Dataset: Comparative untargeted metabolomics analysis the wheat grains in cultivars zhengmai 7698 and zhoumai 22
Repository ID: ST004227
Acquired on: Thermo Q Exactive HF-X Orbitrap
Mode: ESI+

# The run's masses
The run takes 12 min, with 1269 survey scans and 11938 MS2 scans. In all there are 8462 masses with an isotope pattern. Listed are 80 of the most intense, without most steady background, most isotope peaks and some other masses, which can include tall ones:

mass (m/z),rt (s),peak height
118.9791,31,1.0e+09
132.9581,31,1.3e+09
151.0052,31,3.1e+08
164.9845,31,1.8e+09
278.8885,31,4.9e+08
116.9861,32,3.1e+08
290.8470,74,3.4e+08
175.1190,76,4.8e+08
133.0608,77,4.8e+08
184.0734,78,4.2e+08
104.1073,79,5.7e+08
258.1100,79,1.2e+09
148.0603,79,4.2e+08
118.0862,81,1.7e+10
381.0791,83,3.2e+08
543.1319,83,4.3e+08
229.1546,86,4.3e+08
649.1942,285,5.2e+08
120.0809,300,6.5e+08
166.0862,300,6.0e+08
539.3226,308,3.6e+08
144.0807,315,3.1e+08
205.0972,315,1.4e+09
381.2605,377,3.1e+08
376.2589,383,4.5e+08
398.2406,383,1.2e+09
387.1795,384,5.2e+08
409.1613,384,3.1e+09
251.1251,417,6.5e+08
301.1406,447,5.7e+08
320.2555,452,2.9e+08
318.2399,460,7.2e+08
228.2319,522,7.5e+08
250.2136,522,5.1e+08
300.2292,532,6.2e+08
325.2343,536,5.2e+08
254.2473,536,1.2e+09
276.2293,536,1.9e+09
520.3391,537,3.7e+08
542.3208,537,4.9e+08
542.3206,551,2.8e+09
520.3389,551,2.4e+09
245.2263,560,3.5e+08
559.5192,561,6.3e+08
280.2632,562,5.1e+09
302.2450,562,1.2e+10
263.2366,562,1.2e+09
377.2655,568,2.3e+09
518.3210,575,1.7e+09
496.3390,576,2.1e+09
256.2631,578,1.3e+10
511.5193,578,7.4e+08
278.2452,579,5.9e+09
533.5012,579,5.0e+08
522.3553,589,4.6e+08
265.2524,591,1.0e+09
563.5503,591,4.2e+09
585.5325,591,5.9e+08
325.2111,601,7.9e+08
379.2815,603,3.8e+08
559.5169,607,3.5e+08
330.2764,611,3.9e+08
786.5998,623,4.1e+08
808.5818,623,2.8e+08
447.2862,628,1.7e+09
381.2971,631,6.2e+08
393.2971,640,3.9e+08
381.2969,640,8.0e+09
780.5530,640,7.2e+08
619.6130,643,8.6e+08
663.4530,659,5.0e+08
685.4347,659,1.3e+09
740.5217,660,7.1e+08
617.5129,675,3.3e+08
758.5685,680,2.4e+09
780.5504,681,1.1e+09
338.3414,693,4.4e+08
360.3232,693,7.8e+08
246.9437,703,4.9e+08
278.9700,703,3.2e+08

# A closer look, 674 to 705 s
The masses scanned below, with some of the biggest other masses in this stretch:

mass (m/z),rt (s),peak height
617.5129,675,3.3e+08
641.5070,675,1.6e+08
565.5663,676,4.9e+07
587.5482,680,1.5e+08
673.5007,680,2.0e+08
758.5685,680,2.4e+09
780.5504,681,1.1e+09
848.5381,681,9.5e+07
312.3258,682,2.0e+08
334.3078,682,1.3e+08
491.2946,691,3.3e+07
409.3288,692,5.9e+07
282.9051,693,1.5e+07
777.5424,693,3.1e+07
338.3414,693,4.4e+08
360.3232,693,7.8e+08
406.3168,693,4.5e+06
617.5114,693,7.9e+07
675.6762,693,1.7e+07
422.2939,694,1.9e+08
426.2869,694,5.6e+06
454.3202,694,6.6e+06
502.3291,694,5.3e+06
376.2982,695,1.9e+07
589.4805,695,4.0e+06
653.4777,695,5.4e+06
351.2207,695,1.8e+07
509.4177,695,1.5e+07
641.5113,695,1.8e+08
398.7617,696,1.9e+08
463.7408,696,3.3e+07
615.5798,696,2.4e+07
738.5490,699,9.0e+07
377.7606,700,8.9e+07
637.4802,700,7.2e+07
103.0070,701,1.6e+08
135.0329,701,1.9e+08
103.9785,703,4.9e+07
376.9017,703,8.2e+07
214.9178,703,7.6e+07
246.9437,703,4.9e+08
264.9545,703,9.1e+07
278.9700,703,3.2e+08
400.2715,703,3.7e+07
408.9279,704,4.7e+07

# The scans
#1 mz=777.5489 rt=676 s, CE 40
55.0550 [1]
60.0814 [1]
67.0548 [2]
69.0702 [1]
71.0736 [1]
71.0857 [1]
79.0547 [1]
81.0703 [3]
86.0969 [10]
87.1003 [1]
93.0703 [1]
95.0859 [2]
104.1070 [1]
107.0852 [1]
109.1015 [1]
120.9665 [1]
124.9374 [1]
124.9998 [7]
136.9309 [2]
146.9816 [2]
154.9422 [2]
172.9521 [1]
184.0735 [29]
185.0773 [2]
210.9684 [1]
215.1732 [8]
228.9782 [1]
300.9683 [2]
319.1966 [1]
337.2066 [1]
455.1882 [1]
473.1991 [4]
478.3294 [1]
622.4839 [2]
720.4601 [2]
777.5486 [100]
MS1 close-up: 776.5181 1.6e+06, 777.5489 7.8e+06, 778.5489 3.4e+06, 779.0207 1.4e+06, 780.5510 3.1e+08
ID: By mass alone: 95.0859 C7H11+, 86.0969 C5H12N+, 81.0703 C6H9+, 67.0548 C5H7+.

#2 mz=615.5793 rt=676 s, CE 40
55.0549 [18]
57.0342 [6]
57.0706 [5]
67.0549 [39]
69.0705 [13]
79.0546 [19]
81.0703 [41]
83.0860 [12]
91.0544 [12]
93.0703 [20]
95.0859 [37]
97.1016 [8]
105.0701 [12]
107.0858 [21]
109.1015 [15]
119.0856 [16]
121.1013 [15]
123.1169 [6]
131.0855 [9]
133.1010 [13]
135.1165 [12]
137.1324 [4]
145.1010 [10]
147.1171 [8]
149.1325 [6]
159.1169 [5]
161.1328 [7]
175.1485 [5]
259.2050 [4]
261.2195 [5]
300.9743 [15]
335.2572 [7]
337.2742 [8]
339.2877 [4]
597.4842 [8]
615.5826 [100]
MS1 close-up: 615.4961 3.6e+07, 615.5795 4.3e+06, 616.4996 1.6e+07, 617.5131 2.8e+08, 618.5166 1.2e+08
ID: By mass alone: 161.1328 C12H17+, 159.1169 C12H15+, 149.1325 C11H17+, 147.1171 C11H15+, 145.1010 C11H13+, 137.1324 C10H17+, 135.1165 C10H15+, 133.1010 C10H13+, 131.0855 C10H11+, 123.1169 C9H15+, 121.1013 C9H13+, 119.0856 C9H11+, 109.1015 C8H13+, 107.0858 C8H11+, 105.0701 C8H9+, 97.1016 C7H13+, 95.0859 C7H11+, 93.0703 C7H9+, 91.0544 C7H7+, 83.0860 C6H11+, 81.0703 C6H9+, 79.0546 C6H7+, 69.0705 C5H9+, 67.0549 C5H7+, 57.0706 C4H9+, 57.0342 C3H5O+, 55.0549 C4H7+. Possible markers: 91.0544 (benzyl or tropylium). Formula candidates: C40H75N2O2+ 0.23. The spectrum may be mixed.

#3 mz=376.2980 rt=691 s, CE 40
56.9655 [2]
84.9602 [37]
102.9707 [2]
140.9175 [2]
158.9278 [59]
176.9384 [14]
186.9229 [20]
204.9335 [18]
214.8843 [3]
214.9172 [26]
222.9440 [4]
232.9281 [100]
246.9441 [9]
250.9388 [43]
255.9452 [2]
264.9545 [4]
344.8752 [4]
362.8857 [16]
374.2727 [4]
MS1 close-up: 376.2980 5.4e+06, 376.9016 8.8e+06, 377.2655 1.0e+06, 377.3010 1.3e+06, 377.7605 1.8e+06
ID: Composition C22H43KNO+; not identified further. Another ion of the same compound would help confirm this. Much of the strong signal is not assigned to this ion. The spectrum may be mixed.

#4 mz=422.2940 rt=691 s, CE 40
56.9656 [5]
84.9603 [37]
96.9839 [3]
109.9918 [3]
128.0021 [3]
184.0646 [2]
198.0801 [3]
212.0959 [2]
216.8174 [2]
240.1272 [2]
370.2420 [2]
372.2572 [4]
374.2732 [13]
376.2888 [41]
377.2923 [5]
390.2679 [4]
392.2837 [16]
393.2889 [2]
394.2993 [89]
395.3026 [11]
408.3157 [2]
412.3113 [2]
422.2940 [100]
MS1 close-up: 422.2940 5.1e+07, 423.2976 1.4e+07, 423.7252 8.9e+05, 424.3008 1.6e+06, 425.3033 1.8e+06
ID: Losses from the precursor: CO to 394.2993, CH2O to 392.2837, CH2O2 to 376.2888.

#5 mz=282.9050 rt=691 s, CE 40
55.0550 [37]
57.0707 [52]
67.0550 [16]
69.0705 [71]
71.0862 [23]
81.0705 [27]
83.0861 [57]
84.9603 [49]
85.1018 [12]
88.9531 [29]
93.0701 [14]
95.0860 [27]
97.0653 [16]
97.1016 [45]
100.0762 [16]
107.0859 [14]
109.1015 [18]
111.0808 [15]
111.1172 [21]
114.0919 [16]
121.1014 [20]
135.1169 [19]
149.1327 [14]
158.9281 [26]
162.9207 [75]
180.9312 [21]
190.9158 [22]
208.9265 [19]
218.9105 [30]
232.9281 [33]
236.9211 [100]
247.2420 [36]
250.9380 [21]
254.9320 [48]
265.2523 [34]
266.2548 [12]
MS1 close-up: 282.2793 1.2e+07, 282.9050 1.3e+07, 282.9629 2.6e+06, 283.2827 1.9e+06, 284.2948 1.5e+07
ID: By mass alone: 81.0705 C6H9+, 71.0862 C5H11+, 69.0705 C5H9+, 67.0550 C5H7+, 57.0707 C4H9+, 55.0550 C4H7+. The spectrum may be mixed.

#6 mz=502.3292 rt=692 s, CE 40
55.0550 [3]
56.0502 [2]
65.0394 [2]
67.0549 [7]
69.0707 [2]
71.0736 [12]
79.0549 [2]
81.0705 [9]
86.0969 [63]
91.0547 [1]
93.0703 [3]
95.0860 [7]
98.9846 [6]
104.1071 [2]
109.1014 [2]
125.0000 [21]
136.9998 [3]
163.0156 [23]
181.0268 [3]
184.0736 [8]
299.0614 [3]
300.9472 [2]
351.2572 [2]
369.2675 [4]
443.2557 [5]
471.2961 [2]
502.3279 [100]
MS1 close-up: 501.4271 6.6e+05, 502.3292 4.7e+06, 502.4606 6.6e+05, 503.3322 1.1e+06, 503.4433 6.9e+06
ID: Ion C26H49NO6P+, likely [M+H]+ of C26H48NO6P; structure open. Class: Glycerophospholipids.
Peaks: 502.3279: precursor; 443.2557: C23H40O6P+; 184.0736: C5H15NO4P+; 181.0268: C5H10O5P+; 163.0156: C5H8O4P+; 136.9998: C3H6O4P+; 125.0000: C2H6O4P+; 98.9846: H4O4P+; 95.0860: C7H11+; 93.0703: C7H9+; 86.0969: C5H12N+; 81.0705: C6H9+; 67.0549: C5H7+; 55.0550: C4H7+

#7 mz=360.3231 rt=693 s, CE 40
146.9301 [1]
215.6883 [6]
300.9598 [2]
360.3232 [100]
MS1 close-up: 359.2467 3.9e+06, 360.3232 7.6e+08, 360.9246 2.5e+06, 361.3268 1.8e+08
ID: Comes out with scan 3, and together they fit one molecule, C22H43NO, as [M+K]+ there and [M+Na]+ here. That would make the ion C22H43NNaO+.

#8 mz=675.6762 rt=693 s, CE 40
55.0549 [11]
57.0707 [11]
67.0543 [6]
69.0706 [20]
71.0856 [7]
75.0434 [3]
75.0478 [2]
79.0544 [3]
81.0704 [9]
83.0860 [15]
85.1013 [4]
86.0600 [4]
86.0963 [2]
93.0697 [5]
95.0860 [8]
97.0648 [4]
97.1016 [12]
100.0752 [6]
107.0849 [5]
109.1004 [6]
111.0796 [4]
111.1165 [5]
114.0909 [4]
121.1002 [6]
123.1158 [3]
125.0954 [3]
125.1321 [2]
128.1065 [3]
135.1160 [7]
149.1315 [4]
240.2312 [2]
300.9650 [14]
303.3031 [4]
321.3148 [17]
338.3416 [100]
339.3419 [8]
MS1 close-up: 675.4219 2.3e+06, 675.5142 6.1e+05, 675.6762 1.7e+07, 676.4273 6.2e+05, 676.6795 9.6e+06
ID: Appears at about the same time as scan 3, and the two masses fit one molecule, C22H43NO, as [M+K]+ there and [2M+H]+ here. The ion is then C44H87N2O2+.
Peaks: 338.3416: C22H44NO+; 321.3148: C22H41O+; 114.0909: C6H12NO+; 111.1165: C8H15+; 107.0849: C8H11+; 100.0752: C5H10NO+; 97.1016: C7H13+; 97.0648: C6H9O+; 95.0860: C7H11+; 93.0697: C7H9+; 83.0860: C6H11+; 81.0704: C6H9+; 71.0856: C5H11+; 69.0706: C5H9+; 67.0543: C5H7+; 57.0707: C4H9+; 55.0549: C4H7+

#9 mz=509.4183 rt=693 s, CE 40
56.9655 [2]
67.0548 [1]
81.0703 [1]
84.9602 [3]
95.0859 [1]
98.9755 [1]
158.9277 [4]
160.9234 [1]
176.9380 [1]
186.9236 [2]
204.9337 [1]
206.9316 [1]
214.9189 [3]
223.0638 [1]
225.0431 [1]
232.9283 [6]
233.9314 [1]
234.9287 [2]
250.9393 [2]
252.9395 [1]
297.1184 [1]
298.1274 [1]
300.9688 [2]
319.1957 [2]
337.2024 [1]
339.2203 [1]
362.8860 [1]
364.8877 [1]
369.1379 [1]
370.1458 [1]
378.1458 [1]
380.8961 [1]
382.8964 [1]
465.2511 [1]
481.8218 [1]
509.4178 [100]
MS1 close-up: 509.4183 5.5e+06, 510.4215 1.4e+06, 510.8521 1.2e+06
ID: By mass alone: 95.0859 C7H11+, 81.0703 C6H9+, 67.0548 C5H7+.

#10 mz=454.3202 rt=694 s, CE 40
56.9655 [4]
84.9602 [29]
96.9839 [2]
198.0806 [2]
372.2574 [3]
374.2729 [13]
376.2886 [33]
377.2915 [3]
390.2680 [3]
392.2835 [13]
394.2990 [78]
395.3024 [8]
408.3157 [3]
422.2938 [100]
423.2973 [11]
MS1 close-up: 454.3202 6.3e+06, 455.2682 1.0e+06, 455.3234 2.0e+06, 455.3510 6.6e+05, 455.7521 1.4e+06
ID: Losses from the precursor: CH4O to 422.2938, C2H4O2 to 394.2990. Formula candidates: C22H48NO6S+ 0.13.

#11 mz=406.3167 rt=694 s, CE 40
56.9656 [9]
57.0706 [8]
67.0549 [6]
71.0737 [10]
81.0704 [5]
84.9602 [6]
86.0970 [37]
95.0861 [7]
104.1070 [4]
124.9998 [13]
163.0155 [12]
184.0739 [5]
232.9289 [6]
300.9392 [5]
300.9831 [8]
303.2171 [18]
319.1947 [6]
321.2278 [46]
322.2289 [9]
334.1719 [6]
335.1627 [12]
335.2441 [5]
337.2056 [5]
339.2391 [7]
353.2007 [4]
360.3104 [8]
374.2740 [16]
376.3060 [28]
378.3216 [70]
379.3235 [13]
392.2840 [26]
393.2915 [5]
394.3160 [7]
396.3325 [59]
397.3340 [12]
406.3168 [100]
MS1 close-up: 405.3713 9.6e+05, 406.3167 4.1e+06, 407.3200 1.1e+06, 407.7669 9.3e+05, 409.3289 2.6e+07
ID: Losses from the precursor: CO to 378.3216, CH2O to 376.3060. By mass alone: 104.1070 C5H14NO+, 95.0861 C7H11+, 86.0970 C5H12N+, 81.0704 C6H9+, 67.0549 C5H7+, 57.0706 C4H9+.

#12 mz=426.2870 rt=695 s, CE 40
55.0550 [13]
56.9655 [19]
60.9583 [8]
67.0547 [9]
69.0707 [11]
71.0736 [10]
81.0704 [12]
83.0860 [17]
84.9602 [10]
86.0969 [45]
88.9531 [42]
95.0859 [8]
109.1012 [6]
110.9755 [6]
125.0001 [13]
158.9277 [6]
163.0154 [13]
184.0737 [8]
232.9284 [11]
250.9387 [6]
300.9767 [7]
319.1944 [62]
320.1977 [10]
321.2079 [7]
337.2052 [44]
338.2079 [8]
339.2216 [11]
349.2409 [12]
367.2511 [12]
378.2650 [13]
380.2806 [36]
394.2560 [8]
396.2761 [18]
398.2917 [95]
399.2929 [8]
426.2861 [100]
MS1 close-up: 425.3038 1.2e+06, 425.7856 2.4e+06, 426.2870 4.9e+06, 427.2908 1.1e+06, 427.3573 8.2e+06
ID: Losses from the precursor: CO to 398.2917, CH2O to 396.2761. By mass alone: 109.1012 C8H13+, 95.0859 C7H11+, 86.0969 C5H12N+, 83.0860 C6H11+, 81.0704 C6H9+, 69.0707 C5H9+, 67.0547 C5H7+, 55.0550 C4H7+. Formula candidates: C23H40NO6+ 0.18.

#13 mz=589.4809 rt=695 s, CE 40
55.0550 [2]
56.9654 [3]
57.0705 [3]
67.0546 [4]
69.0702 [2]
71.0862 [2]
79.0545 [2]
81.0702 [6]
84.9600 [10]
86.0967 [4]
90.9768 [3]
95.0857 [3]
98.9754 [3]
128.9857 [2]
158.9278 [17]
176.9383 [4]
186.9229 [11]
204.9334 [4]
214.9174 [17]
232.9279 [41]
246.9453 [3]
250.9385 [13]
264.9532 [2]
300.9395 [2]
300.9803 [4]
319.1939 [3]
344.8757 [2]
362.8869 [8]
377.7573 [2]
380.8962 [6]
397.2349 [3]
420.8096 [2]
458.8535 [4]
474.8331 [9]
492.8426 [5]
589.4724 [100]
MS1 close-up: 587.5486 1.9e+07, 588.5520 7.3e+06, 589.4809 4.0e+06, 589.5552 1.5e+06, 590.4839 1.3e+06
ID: By mass alone: 95.0857 C7H11+, 86.0967 C5H12N+, 81.0702 C6H9+, 79.0545 C6H7+, 67.0546 C5H7+, 57.0705 C4H9+, 55.0550 C4H7+.

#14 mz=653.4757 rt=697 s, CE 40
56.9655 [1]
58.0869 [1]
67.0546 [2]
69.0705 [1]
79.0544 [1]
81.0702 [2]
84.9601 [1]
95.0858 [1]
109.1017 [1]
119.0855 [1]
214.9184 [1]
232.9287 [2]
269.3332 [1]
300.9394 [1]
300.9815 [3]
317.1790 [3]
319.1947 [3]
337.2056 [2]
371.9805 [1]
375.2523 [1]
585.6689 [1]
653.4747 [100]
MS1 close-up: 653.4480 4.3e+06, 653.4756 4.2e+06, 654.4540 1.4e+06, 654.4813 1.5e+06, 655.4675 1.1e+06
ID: Tentative composition C39H66NaO6+. The call may need more than this one scan. The spectrum may be mixed.

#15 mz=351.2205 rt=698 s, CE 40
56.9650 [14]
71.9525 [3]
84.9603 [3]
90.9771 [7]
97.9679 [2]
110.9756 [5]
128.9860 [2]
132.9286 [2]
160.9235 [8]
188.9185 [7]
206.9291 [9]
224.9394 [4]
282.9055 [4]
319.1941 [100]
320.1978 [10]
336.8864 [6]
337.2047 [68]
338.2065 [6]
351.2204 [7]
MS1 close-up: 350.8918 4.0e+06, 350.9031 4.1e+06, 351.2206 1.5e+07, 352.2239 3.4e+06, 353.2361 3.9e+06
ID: Losses from the precursor: CH4O to 319.1941.

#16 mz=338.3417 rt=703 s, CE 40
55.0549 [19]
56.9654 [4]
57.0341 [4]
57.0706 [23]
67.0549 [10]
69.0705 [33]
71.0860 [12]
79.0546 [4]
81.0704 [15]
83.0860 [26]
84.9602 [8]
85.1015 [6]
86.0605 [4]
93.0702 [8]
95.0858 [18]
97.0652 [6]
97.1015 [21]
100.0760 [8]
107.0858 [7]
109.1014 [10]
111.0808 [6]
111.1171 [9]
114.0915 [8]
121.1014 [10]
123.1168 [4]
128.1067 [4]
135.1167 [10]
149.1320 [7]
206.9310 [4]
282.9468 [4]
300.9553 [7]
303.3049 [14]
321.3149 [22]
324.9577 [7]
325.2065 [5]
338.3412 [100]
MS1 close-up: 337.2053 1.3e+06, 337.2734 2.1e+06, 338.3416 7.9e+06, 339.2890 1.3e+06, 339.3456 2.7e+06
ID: Elutes with scan 3, and the two masses fit one molecule, C22H43NO, as [M+K]+ there and [M+H]+ here. C22H43NO, seen as [M+H]+: FA 22:1 amide. Class: fatty acid amide.
Peaks: 338.3412: precursor; 321.3149: C22H41O+; 303.3049: C22H39+; 149.1320: C11H17+; 135.1167: C10H15+; 128.1067: C7H14NO+; 123.1168: C9H15+; 121.1014: C9H13+; 114.0915: C6H12NO+; 111.1171: C8H15+; 111.0808: C7H11O+; 109.1014: C8H13+; 107.0858: C8H11+; 100.0760: C5H10NO+; 97.1015: C7H13+; 97.0652: C6H9O+; 95.0858: C7H11+; 93.0702: C7H9+; 86.0605: C4H8NO+; 85.1015: C6H13+; 83.0860: C6H11+; 81.0704: C6H9+; 79.0546: C6H7+; 71.0860: C5H11+; 69.0705: C5H9+; 67.0549: C5H7+; 57.0706: C4H9+; 55.0549: C4H7+

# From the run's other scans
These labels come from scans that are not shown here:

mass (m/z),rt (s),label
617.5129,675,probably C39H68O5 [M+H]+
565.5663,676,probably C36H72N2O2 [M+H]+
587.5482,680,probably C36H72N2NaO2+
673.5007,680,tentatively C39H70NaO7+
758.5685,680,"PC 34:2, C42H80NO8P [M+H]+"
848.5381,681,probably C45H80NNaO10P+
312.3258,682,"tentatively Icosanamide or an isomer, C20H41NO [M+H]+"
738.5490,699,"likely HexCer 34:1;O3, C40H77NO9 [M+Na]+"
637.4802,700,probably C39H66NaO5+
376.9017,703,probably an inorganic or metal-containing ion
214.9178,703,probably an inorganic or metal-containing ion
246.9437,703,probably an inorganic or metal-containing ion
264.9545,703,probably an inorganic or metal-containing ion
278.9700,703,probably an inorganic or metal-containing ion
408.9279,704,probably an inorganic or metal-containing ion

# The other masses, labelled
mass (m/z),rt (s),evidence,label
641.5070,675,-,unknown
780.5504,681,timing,probably [M+Na]+ of the molecule that gives 758.5685 (PC 34:2)
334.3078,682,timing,probably [M+Na]+ of the molecule that gives 312.3258 (tentatively Icosanamide or an isomer)
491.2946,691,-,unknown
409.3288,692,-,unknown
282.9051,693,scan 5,unknown
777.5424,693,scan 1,unknown
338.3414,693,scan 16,"putatively FA 22:1 amide, C22H43NO [M+H]+, usually a lab contaminant"
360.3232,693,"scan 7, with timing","probably [M+Na]+ of the molecule that gives 338.3414 (putatively FA 22:1 amide), usually a lab contaminant"
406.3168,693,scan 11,unknown
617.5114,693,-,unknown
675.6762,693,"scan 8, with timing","probably [2M+H]+ of the molecule that gives 338.3414 (putatively FA 22:1 amide), usually a lab contaminant"
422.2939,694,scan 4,unknown
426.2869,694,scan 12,unknown
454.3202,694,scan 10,unknown
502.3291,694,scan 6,probably C26H48NO6P [M+H]+
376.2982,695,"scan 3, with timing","probably [M+K]+ of the molecule that gives 338.3414 (putatively FA 22:1 amide), usually a lab contaminant"
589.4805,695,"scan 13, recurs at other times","unknown (perhaps background, or a peak's tail)"
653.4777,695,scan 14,tentatively C39H66NaO6+ (the spectrum may be mixed)
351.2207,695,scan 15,unknown
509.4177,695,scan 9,unknown
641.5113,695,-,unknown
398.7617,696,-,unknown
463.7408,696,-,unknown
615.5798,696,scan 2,unknown
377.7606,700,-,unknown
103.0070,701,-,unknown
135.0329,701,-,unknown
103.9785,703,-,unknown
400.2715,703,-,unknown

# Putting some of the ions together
- At 680 s, 2 masses probably come from one molecule, PC 34:2 (C42H80NO8P): 758.5685 [M+H]+ and 780.5504 [M+Na]+.
- At 682 s, 2 masses probably come from one molecule, tentatively Icosanamide or an isomer (C20H41NO): 312.3258 [M+H]+ and 334.3078 [M+Na]+.
- At 693 s, 4 masses probably come from one molecule, putatively FA 22:1 amide (C22H43NO), usually a lab contaminant: 338.3414 [M+H]+, 360.3232 [M+Na]+, 376.2982 [M+K]+ and 675.6762 [2M+H]+.